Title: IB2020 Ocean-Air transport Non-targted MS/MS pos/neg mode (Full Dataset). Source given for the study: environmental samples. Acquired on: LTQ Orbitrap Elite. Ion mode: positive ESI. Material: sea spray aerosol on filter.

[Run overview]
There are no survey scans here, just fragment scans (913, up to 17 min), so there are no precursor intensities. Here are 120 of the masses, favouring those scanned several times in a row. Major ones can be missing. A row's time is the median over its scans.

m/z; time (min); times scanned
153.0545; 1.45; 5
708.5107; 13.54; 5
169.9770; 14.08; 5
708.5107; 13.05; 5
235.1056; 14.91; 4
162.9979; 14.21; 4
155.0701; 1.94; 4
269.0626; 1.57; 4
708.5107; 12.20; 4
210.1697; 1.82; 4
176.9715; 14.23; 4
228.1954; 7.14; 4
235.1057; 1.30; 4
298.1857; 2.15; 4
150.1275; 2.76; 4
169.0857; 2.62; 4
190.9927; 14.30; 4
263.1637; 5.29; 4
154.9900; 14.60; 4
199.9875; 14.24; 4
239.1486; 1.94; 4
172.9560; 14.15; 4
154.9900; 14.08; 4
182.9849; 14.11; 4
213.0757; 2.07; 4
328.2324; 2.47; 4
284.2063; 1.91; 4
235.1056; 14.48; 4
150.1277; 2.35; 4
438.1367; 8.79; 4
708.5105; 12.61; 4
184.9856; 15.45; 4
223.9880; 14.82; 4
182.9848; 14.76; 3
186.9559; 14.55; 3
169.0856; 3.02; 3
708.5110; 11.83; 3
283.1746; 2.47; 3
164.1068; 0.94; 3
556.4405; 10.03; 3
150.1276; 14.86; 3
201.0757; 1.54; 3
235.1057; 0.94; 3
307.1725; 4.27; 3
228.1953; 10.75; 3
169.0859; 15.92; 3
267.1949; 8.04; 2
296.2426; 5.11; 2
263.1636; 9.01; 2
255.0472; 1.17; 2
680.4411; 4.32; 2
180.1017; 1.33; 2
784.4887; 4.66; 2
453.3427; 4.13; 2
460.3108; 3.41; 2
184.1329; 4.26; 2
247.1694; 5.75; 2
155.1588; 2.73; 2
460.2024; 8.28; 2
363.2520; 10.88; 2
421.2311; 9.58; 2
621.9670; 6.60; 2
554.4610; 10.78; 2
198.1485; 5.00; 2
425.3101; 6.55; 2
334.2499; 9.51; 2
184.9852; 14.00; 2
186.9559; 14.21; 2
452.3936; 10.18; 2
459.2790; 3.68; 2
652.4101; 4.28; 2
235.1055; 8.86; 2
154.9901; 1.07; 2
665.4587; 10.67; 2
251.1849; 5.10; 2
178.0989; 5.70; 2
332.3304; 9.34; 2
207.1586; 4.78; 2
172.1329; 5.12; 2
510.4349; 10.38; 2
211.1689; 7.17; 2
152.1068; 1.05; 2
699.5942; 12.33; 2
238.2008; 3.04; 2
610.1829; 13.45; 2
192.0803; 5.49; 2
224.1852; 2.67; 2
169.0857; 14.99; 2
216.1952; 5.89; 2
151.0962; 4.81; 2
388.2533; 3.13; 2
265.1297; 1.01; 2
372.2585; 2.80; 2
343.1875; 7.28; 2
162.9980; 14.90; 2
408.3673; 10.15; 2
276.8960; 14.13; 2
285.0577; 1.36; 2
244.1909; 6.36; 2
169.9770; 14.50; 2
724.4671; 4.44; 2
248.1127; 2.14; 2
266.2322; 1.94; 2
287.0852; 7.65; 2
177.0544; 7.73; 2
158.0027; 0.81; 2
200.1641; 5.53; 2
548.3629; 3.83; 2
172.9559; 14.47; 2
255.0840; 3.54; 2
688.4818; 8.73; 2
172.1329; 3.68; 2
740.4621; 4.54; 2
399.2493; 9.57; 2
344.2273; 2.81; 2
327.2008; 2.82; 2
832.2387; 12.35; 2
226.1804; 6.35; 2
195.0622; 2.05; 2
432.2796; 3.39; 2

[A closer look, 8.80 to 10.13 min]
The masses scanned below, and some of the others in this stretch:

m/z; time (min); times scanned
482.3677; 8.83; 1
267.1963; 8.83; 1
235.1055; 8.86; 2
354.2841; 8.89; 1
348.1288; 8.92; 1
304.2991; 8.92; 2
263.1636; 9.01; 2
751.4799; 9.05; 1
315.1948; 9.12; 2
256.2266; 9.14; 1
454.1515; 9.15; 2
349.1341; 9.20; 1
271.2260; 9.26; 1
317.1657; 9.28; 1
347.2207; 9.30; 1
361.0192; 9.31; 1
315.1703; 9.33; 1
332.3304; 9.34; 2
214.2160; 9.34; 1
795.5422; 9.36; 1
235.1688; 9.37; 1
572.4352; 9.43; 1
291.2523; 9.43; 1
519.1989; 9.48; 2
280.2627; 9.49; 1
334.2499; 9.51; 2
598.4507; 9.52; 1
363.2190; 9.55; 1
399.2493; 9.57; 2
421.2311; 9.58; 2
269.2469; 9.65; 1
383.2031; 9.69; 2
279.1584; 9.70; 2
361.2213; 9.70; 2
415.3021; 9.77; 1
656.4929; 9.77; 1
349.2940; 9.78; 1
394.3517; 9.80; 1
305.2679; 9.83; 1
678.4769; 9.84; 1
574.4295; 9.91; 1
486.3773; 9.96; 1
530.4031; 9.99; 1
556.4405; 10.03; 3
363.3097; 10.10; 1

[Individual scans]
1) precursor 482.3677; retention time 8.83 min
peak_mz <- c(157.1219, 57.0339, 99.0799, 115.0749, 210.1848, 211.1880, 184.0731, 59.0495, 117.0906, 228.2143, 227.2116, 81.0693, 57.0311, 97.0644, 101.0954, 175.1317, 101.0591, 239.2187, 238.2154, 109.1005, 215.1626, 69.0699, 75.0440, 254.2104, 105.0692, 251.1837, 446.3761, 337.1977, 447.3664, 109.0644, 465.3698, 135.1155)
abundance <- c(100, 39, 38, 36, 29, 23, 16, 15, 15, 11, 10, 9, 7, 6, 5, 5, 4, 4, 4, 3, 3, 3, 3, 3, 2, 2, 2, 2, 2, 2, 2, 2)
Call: Ion formula C24H52NO8+; adduct and structure open.
Peaks:
57.0339 = C3H5O+
59.0495 = C3H7O+
81.0693 = C6H9+
97.0644 = C6H9O+
99.0799 = C6H11O+
101.0591 = C5H9O2+
101.0954 = C6H13O+
115.0749 = C6H11O2+
117.0906 = C6H13O2+
157.1219 = C9H17O2+
175.1317 = C9H19O3+
210.1848 = C13H24NO+

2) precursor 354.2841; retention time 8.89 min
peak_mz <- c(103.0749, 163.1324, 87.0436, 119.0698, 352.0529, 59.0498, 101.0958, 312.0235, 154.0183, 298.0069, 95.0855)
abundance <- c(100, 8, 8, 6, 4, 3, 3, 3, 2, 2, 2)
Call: Ion C17H40NO6+, likely [M+NH4]+ of C17H36O6; structure open.
Peaks:
87.0436 = C4H7O2+
103.0749 = C5H11O2+
119.0698 = C5H11O3+
163.1324 = C8H19O3+
Possible structures for C17H36O6 [M+NH4]+ (probability):
CCCCOCCOCCOCOCCOCCOCCCC, p=0.42
something else, p=0.58

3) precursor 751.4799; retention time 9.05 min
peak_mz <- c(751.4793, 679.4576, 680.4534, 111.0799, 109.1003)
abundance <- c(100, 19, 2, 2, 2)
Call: Ion formula C44H68N2O6P+; adduct and structure open.
Peaks:
109.1003 = C8H13+
111.0799 = C7H11O+
679.4576 = C41H64N2O4P+ (loss of C3H4O2)
751.4793 = precursor

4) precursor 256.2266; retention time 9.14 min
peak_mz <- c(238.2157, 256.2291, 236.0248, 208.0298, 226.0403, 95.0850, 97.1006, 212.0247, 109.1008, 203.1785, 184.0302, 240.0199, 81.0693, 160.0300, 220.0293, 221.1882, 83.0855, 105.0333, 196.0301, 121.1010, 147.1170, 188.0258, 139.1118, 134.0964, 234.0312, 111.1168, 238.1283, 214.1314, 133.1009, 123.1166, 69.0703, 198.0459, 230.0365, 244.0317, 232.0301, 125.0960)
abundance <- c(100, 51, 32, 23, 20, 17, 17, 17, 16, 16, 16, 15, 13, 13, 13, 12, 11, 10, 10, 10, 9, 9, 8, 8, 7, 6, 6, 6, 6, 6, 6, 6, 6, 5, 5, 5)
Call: Ion formula probably C15H30NO2+.
Peaks:
69.0703 = C5H9+
81.0693 = C6H9+
83.0855 = C6H11+
95.0850 = C7H11+
97.1006 = C7H13+
109.1008 = C8H13+
111.1168 = C8H15+
121.1010 = C9H13+
123.1166 = C9H15+
125.0960 = C8H13O+
133.1009 = C10H13+
139.1118 = C9H15O+
203.1785 = C15H23+ (loss of 2 H2O + NH3)
238.2157 = C15H28NO+ (loss of H2O)
256.2291 = precursor

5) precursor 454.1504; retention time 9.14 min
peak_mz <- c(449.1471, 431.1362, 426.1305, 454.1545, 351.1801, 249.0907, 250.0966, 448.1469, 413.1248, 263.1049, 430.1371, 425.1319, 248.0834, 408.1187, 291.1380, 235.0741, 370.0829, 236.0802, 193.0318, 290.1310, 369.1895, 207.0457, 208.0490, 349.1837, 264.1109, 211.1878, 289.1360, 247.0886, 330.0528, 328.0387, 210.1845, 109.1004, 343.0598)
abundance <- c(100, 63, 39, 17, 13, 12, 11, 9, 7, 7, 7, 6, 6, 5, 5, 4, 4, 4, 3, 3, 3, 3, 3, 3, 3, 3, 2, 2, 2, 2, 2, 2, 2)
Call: Reads as iron adduct ion (FeC17H35N2O6Cl+).

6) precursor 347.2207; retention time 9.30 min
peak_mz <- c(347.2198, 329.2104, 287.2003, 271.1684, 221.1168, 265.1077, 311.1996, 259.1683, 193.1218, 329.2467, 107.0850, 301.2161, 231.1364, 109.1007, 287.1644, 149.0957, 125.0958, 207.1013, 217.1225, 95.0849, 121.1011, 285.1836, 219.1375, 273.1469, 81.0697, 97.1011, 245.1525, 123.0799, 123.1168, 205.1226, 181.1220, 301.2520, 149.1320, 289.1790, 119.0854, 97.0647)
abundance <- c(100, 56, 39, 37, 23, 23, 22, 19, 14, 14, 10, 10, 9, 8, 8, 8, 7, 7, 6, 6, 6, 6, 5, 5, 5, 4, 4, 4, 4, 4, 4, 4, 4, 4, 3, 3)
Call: Ion formula C21H31O4+; adduct and structure open.
Peaks:
81.0697 = C6H9+
95.0849 = C7H11+
97.0647 = C6H9O+
97.1011 = C7H13+
107.0850 = C8H11+
109.1007 = C8H13+
119.0854 = C9H11+
121.1011 = C9H13+
123.0799 = C8H11O+
123.1168 = C9H15+
125.0958 = C8H13O+
149.0957 = C10H13O+
149.1320 = C11H17+
181.1220 = C11H17O2+
193.1218 = C12H17O2+
205.1226 = C13H17O2+
207.1013 = C12H15O3+
217.1225 = C14H17O2+
219.1375 = C14H19O2+
221.1168 = C13H17O3+
231.1364 = C15H19O2+
245.1525 = C16H21O2+
259.1683 = C17H23O2+ (loss of C4H8O2)
271.1684 = C18H23O2+ (loss of C3H8O2)
273.1469 = C17H21O3+ (loss of C4H10O)
285.1836 = C19H25O2+ (loss of C2H6O2)
287.2003 = C19H27O2+ (loss of C2H4O2)
289.1790 = C18H25O3+ (loss of C3H6O)
301.2161 = C20H29O2+ (loss of CH2O2)
311.1996 = C21H27O2+ (loss of 2 H2O)
329.2104 = C21H29O3+ (loss of H2O)
347.2198 = precursor

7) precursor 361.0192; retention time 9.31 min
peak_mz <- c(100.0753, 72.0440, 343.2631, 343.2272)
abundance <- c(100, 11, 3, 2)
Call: Candidate ion formulas, none certain: C10H15KN2O8P+, score 0.68. Top candidate: [M+K]+ of C10H15N2O8P. Under C10H15KN2O8P+: fragment formulas: 100.0753 C5H10NO+, 72.0440 C3H6NO+.

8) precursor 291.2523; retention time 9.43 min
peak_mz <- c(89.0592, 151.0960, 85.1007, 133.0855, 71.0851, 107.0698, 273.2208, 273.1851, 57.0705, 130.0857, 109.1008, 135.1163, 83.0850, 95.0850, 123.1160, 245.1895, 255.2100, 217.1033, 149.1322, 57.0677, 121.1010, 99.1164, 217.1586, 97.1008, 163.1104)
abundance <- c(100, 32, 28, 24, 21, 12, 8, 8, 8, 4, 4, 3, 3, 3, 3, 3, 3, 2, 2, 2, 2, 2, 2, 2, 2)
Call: Ion C16H35O4+, likely [M+H]+ of C16H34O4; structure open.
Peaks:
57.0705 = C4H9+
71.0851 = C5H11+
85.1007 = C6H13+
107.0698 = C4H11O3+
151.0960 = C6H15O4+

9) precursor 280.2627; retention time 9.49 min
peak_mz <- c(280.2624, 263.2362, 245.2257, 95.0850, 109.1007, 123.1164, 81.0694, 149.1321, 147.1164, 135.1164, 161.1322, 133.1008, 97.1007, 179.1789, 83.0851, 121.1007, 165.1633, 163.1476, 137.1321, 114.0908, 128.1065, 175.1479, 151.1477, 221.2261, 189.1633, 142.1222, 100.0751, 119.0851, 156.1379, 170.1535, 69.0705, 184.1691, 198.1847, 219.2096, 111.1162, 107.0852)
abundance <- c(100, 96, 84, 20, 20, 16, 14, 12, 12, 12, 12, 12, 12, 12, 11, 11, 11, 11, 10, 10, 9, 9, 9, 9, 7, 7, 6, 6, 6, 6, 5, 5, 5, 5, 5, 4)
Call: Ion formula C18H34NO+; adduct and structure open.
Peaks:
69.0705 = C5H9+
81.0694 = C6H9+
83.0851 = C6H11+
95.0850 = C7H11+
97.1007 = C7H13+
100.0751 = C5H10NO+
107.0852 = C8H11+
109.1007 = C8H13+
111.1162 = C8H15+
114.0908 = C6H12NO+
119.0851 = C9H11+
121.1007 = C9H13+
123.1164 = C9H15+
128.1065 = C7H14NO+
133.1008 = C10H13+
135.1164 = C10H15+
137.1321 = C10H17+
142.1222 = C8H16NO+
147.1164 = C11H15+
149.1321 = C11H17+
151.1477 = C11H19+
156.1379 = C9H18NO+
163.1476 = C12H19+
165.1633 = C12H21+
170.1535 = C10H20NO+
179.1789 = C13H23+
184.1691 = C11H22NO+ (loss of C7H12)
198.1847 = C12H24NO+ (loss of C6H10)
219.2096 = C16H27+ (loss of C2H7NO)
221.2261 = C16H29+ (loss of C2H5NO)
245.2257 = C18H29+ (loss of H2O + NH3)
263.2362 = C18H31O+ (loss of NH3)
280.2624 = precursor

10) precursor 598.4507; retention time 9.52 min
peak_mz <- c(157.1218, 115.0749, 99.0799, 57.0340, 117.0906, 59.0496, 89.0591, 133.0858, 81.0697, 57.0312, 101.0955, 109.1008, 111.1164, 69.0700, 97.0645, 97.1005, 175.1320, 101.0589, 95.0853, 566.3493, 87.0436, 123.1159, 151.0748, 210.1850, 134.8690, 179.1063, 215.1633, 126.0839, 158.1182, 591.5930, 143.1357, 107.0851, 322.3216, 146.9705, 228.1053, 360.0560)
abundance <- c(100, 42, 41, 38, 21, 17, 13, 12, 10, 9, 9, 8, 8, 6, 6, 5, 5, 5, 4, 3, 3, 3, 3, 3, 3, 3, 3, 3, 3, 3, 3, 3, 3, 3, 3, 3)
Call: Ion C30H64NO10+, likely [M+NH4]+ of C30H60O10; structure open. Class: Organooxygen compounds.
Peaks:
57.0340 = C3H5O+
59.0496 = C3H7O+
69.0700 = C5H9+
81.0697 = C6H9+
89.0591 = C4H9O2+
95.0853 = C7H11+
97.0645 = C6H9O+
97.1005 = C7H13+
99.0799 = C6H11O+
101.0589 = C5H9O2+
101.0955 = C6H13O+
109.1008 = C8H13+
111.1164 = C8H15+
115.0749 = C6H11O2+
117.0906 = C6H13O2+
133.0858 = C6H13O3+
157.1218 = C9H17O2+
175.1320 = C9H19O3+
Possible structures for C30H60O10 [M+NH4]+ (probability):
C=CCOC(C)COC(C)COC(C)COC(C)COC(C)COC(C)COC(C)COC(C)COC(C)CO (in silico), p=0.09
C=CCOCC(C)OCC(C)OCC(C)OCC(C)OCC(C)OCC(C)OCC(C)OCC(C)OCC(C)O (in silico), p=0.08
something else, p=0.83

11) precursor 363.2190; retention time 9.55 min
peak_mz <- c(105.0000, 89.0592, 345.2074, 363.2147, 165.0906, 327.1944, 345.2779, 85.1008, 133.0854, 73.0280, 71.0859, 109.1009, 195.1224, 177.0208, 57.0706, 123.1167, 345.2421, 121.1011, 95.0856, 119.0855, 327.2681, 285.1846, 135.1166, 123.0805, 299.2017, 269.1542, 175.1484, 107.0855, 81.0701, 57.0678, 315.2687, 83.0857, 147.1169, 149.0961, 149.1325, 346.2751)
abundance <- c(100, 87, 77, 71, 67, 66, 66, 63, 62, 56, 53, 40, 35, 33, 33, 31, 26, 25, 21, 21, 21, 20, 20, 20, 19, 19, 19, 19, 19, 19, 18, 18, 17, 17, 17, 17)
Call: Ion formula probably C18H35O5S+. A better scan would help confirm this.
Peaks:
57.0706 = C4H9+
71.0859 = C5H11+
73.0280 = C3H5O2+
81.0701 = C6H9+
83.0857 = C6H11+
85.1008 = C6H13+
95.0856 = C7H11+
105.0000 = C3H5O2S+
107.0855 = C8H11+
109.1009 = C8H13+
119.0855 = C9H11+
121.1011 = C9H13+
123.0805 = C8H11O+
123.1167 = C9H15+
135.1166 = C10H15+
147.1169 = C11H15+
149.0961 = C10H13O+
149.1325 = C11H17+
165.0906 = C10H13O2+
175.1484 = C13H19+
177.0208 = C6H9O4S+
195.1224 = C8H19O5+
345.2074 = C18H33O4S+ (loss of H2O)
363.2147 = precursor
Possible structures for C18H34O5S [M+H]+ (probability):
CCCCCCCCCCCCOC(=O)CCS(=O)CCC(=O)O (in silico), p=0.12
something else, p=0.88

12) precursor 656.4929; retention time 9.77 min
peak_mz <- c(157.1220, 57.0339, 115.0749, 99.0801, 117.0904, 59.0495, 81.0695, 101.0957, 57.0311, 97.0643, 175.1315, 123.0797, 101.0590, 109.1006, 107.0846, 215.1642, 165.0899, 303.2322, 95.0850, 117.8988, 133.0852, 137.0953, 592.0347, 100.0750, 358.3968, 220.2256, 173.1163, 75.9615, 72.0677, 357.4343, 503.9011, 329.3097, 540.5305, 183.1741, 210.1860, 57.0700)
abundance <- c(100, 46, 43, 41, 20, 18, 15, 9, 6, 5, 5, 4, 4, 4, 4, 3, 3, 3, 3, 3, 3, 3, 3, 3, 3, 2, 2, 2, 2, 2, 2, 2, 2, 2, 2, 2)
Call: Ion C33H70NO11+, likely [M+NH4]+ of C33H66O11; structure open. Class: Organooxygen compounds.
Peaks:
57.0339 = C3H5O+
59.0495 = C3H7O+
81.0695 = C6H9+
97.0643 = C6H9O+
99.0801 = C6H11O+
101.0590 = C5H9O2+
101.0957 = C6H13O+
109.1006 = C8H13+
115.0749 = C6H11O2+
117.0904 = C6H13O2+
123.0797 = C8H11O+
157.1220 = C9H17O2+
175.1315 = C9H19O3+
Possible structures for C33H66O11 [M+NH4]+ (probability):
C=CCOC(C)COC(C)COC(C)COC(C)COC(C)COC(C)COC(C)COC(C)COC(C)COC(C)CO (in silico), p=0.09
C=CCOCC(C)OCC(C)OCC(C)OCC(C)OCC(C)OCC(C)OCC(C)OCC(C)OCC(C)OCC(C)O (in silico), p=0.08
C=CCOCCCOCCCOCCCOCCCOCCCOCCCOCCCOCCCOCCCOCC(C)O, p=0.04
CCC(C)(C)C(=O)OCC(C)OCC(C)OCC(C)OCC(C)OCC(C)OCC(C)OCC(C)OCC(C)OCC(C)O, p=0.03
something else, p=0.76

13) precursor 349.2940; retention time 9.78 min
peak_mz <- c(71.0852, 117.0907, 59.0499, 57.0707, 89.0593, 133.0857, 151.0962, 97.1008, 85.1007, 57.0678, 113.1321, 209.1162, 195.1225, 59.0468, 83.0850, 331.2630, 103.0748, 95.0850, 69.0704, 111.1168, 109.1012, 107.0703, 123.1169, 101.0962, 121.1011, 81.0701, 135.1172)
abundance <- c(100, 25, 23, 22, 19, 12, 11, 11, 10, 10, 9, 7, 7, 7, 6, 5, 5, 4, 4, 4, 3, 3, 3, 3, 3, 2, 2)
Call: Ion C19H41O5+, likely [M+H]+ of C19H40O5; structure open.
Peaks:
57.0707 = C4H9+
59.0499 = C3H7O+
71.0852 = C5H11+
83.0850 = C6H11+
85.1007 = C6H13+
95.0850 = C7H11+
97.1008 = C7H13+
103.0748 = C5H11O2+
113.1321 = C8H17+
117.0907 = C6H13O2+
151.0962 = C6H15O4+
195.1225 = C8H19O5+

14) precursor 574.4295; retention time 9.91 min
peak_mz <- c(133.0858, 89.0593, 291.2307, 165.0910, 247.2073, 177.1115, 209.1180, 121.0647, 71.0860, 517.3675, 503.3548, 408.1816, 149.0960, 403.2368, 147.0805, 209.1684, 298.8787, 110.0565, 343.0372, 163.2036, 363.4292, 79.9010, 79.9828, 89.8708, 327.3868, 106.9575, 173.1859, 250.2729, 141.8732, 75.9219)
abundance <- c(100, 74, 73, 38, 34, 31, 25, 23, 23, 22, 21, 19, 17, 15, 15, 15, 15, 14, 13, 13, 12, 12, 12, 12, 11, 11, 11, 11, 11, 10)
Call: [M+NH4]+ of C31H56O8; a weak lead is CCCCCCCCCc1ccc(OCCOCCOCCOCCOCCOCCOCCOCC)cc1 or something close to it. A better scan would help confirm this.
Peaks:
71.0860 = C5H11+
121.0647 = C8H9O+
147.0805 = C10H11O+
149.0960 = C10H13O+
165.0910 = C10H13O2+
291.2307 = C19H31O2+
503.3548 = C27H51O8+ (loss of C4H9N)

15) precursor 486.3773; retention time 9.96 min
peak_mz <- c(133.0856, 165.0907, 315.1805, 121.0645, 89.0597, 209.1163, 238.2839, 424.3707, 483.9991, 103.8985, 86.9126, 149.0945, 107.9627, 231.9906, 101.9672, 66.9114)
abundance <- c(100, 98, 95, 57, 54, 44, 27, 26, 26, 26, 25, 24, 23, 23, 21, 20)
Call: Ion formula probably C27H52NO6+.
Peaks:
121.0645 = C8H9O+
165.0907 = C10H13O2+
209.1163 = C12H17O3+

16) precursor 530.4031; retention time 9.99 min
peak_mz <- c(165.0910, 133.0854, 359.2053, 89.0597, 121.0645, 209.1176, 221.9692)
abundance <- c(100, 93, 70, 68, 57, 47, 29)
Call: Ion C29H56NO7+, likely [M+NH4]+ of C29H52O7; structure open.
Peaks:
121.0645 = C8H9O+
165.0910 = C10H13O2+
359.2053 = C18H31O7+

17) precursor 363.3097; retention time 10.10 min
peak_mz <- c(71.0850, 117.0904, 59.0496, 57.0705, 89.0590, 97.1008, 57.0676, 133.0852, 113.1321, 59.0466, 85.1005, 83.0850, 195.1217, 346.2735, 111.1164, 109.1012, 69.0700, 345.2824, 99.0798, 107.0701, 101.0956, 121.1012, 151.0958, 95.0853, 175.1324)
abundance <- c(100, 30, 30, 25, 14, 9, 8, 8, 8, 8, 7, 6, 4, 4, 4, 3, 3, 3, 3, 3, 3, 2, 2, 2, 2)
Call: Ion C20H43O5+, likely [M+H]+ of C20H42O5; structure open.
Peaks:
57.0705 = C4H9+
59.0496 = C3H7O+
71.0850 = C5H11+
83.0850 = C6H11+
85.1005 = C6H13+
97.1008 = C7H13+
113.1321 = C8H17+
117.0904 = C6H13O2+
195.1217 = C8H19O5+
Possible structures for C20H42O5 [M+H]+ (probability):
CCCCC(CC)COCC(C)OCC(C)OCC(C)OCC(C)O, p=0.24
CCCCCCCCOCC(C)OCC(C)OCC(C)OCC(C)O, p=0.18
CCCCC(CC)COC(C)COC(C)COC(C)COC(C)CO, p=0.06
3,6,9,12-Tetraoxatetracosan-1-ol, CCCCCCCCCCCCOCCOCCOCCOCCO, p=0.06
2-[2-[2-(2-octoxypropoxy)propoxy]propoxy]propan-1-ol, CCCCCCCCOC(C)COC(C)COC(C)COC(C)CO, p=0.05
something else, p=0.41

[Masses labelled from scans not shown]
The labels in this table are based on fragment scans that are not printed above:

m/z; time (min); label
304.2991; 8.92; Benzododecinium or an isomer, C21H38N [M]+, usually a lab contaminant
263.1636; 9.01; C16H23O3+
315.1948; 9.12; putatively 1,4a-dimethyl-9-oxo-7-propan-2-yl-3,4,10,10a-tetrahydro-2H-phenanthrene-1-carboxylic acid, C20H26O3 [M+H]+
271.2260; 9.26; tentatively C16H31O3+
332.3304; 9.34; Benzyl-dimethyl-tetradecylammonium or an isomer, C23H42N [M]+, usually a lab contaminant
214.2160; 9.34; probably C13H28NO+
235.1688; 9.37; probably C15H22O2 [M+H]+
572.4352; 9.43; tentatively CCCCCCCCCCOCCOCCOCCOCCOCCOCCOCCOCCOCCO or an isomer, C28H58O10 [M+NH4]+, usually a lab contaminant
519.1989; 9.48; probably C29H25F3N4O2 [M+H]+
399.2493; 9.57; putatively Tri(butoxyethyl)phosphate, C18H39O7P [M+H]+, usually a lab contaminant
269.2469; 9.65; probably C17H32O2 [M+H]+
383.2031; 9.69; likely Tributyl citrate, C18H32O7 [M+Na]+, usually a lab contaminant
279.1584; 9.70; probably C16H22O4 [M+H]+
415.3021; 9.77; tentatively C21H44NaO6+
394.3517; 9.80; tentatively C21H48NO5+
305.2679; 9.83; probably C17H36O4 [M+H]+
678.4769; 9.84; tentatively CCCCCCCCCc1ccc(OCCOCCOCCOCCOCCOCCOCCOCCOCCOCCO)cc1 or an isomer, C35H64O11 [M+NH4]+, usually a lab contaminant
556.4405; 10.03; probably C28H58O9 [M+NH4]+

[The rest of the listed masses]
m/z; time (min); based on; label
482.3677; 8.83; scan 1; C24H52NO8+
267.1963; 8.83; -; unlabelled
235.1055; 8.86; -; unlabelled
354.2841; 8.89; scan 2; probably C17H36O6 [M+NH4]+
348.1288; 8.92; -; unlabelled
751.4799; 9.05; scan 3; C44H68N2O6P+
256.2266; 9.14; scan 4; tentatively C15H30NO2+
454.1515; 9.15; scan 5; probably an iron adduct ion
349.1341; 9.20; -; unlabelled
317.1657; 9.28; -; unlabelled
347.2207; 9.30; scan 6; C21H31O4+
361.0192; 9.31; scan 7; unlabelled
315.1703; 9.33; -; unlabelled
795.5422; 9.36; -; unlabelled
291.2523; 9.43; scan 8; probably C16H34O4 [M+H]+
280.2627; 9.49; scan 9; C18H34NO+
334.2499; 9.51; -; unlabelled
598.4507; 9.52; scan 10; probably C30H60O10 [M+NH4]+
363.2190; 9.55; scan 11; tentatively C18H35O5S+
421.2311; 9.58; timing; probably [M+Na]+ of the molecule that gives 399.2493 (putatively Tri(butoxyethyl)phosphate), usually a lab contaminant
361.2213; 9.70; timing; probably [M+H]+ of the molecule that gives 383.2031 (likely Tributyl citrate), usually a lab contaminant
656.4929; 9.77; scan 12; probably C33H66O11 [M+NH4]+
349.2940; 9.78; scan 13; probably C19H40O5 [M+H]+
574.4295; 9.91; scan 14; tentatively CCCCCCCCCc1ccc(OCCOCCOCCOCCOCCOCCOCCOCC)cc1 or an isomer, C31H56O8 [M+NH4]+, usually a lab contaminant
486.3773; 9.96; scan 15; tentatively C27H52NO6+
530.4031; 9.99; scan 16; probably C29H52O7 [M+NH4]+
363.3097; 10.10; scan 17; probably C20H42O5 [M+H]+

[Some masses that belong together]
- At 9.57 min, 2 masses probably come from one molecule, putatively Tri(butoxyethyl)phosphate (C18H39O7P), usually a lab contaminant: 399.2493 [M+H]+ and 421.2311 [M+Na]+.
- At 9.69 min, 2 masses probably come from one molecule, likely Tributyl citrate (C18H32O7), usually a lab contaminant: 383.2031 [M+Na]+ and 361.2213 [M+H]+.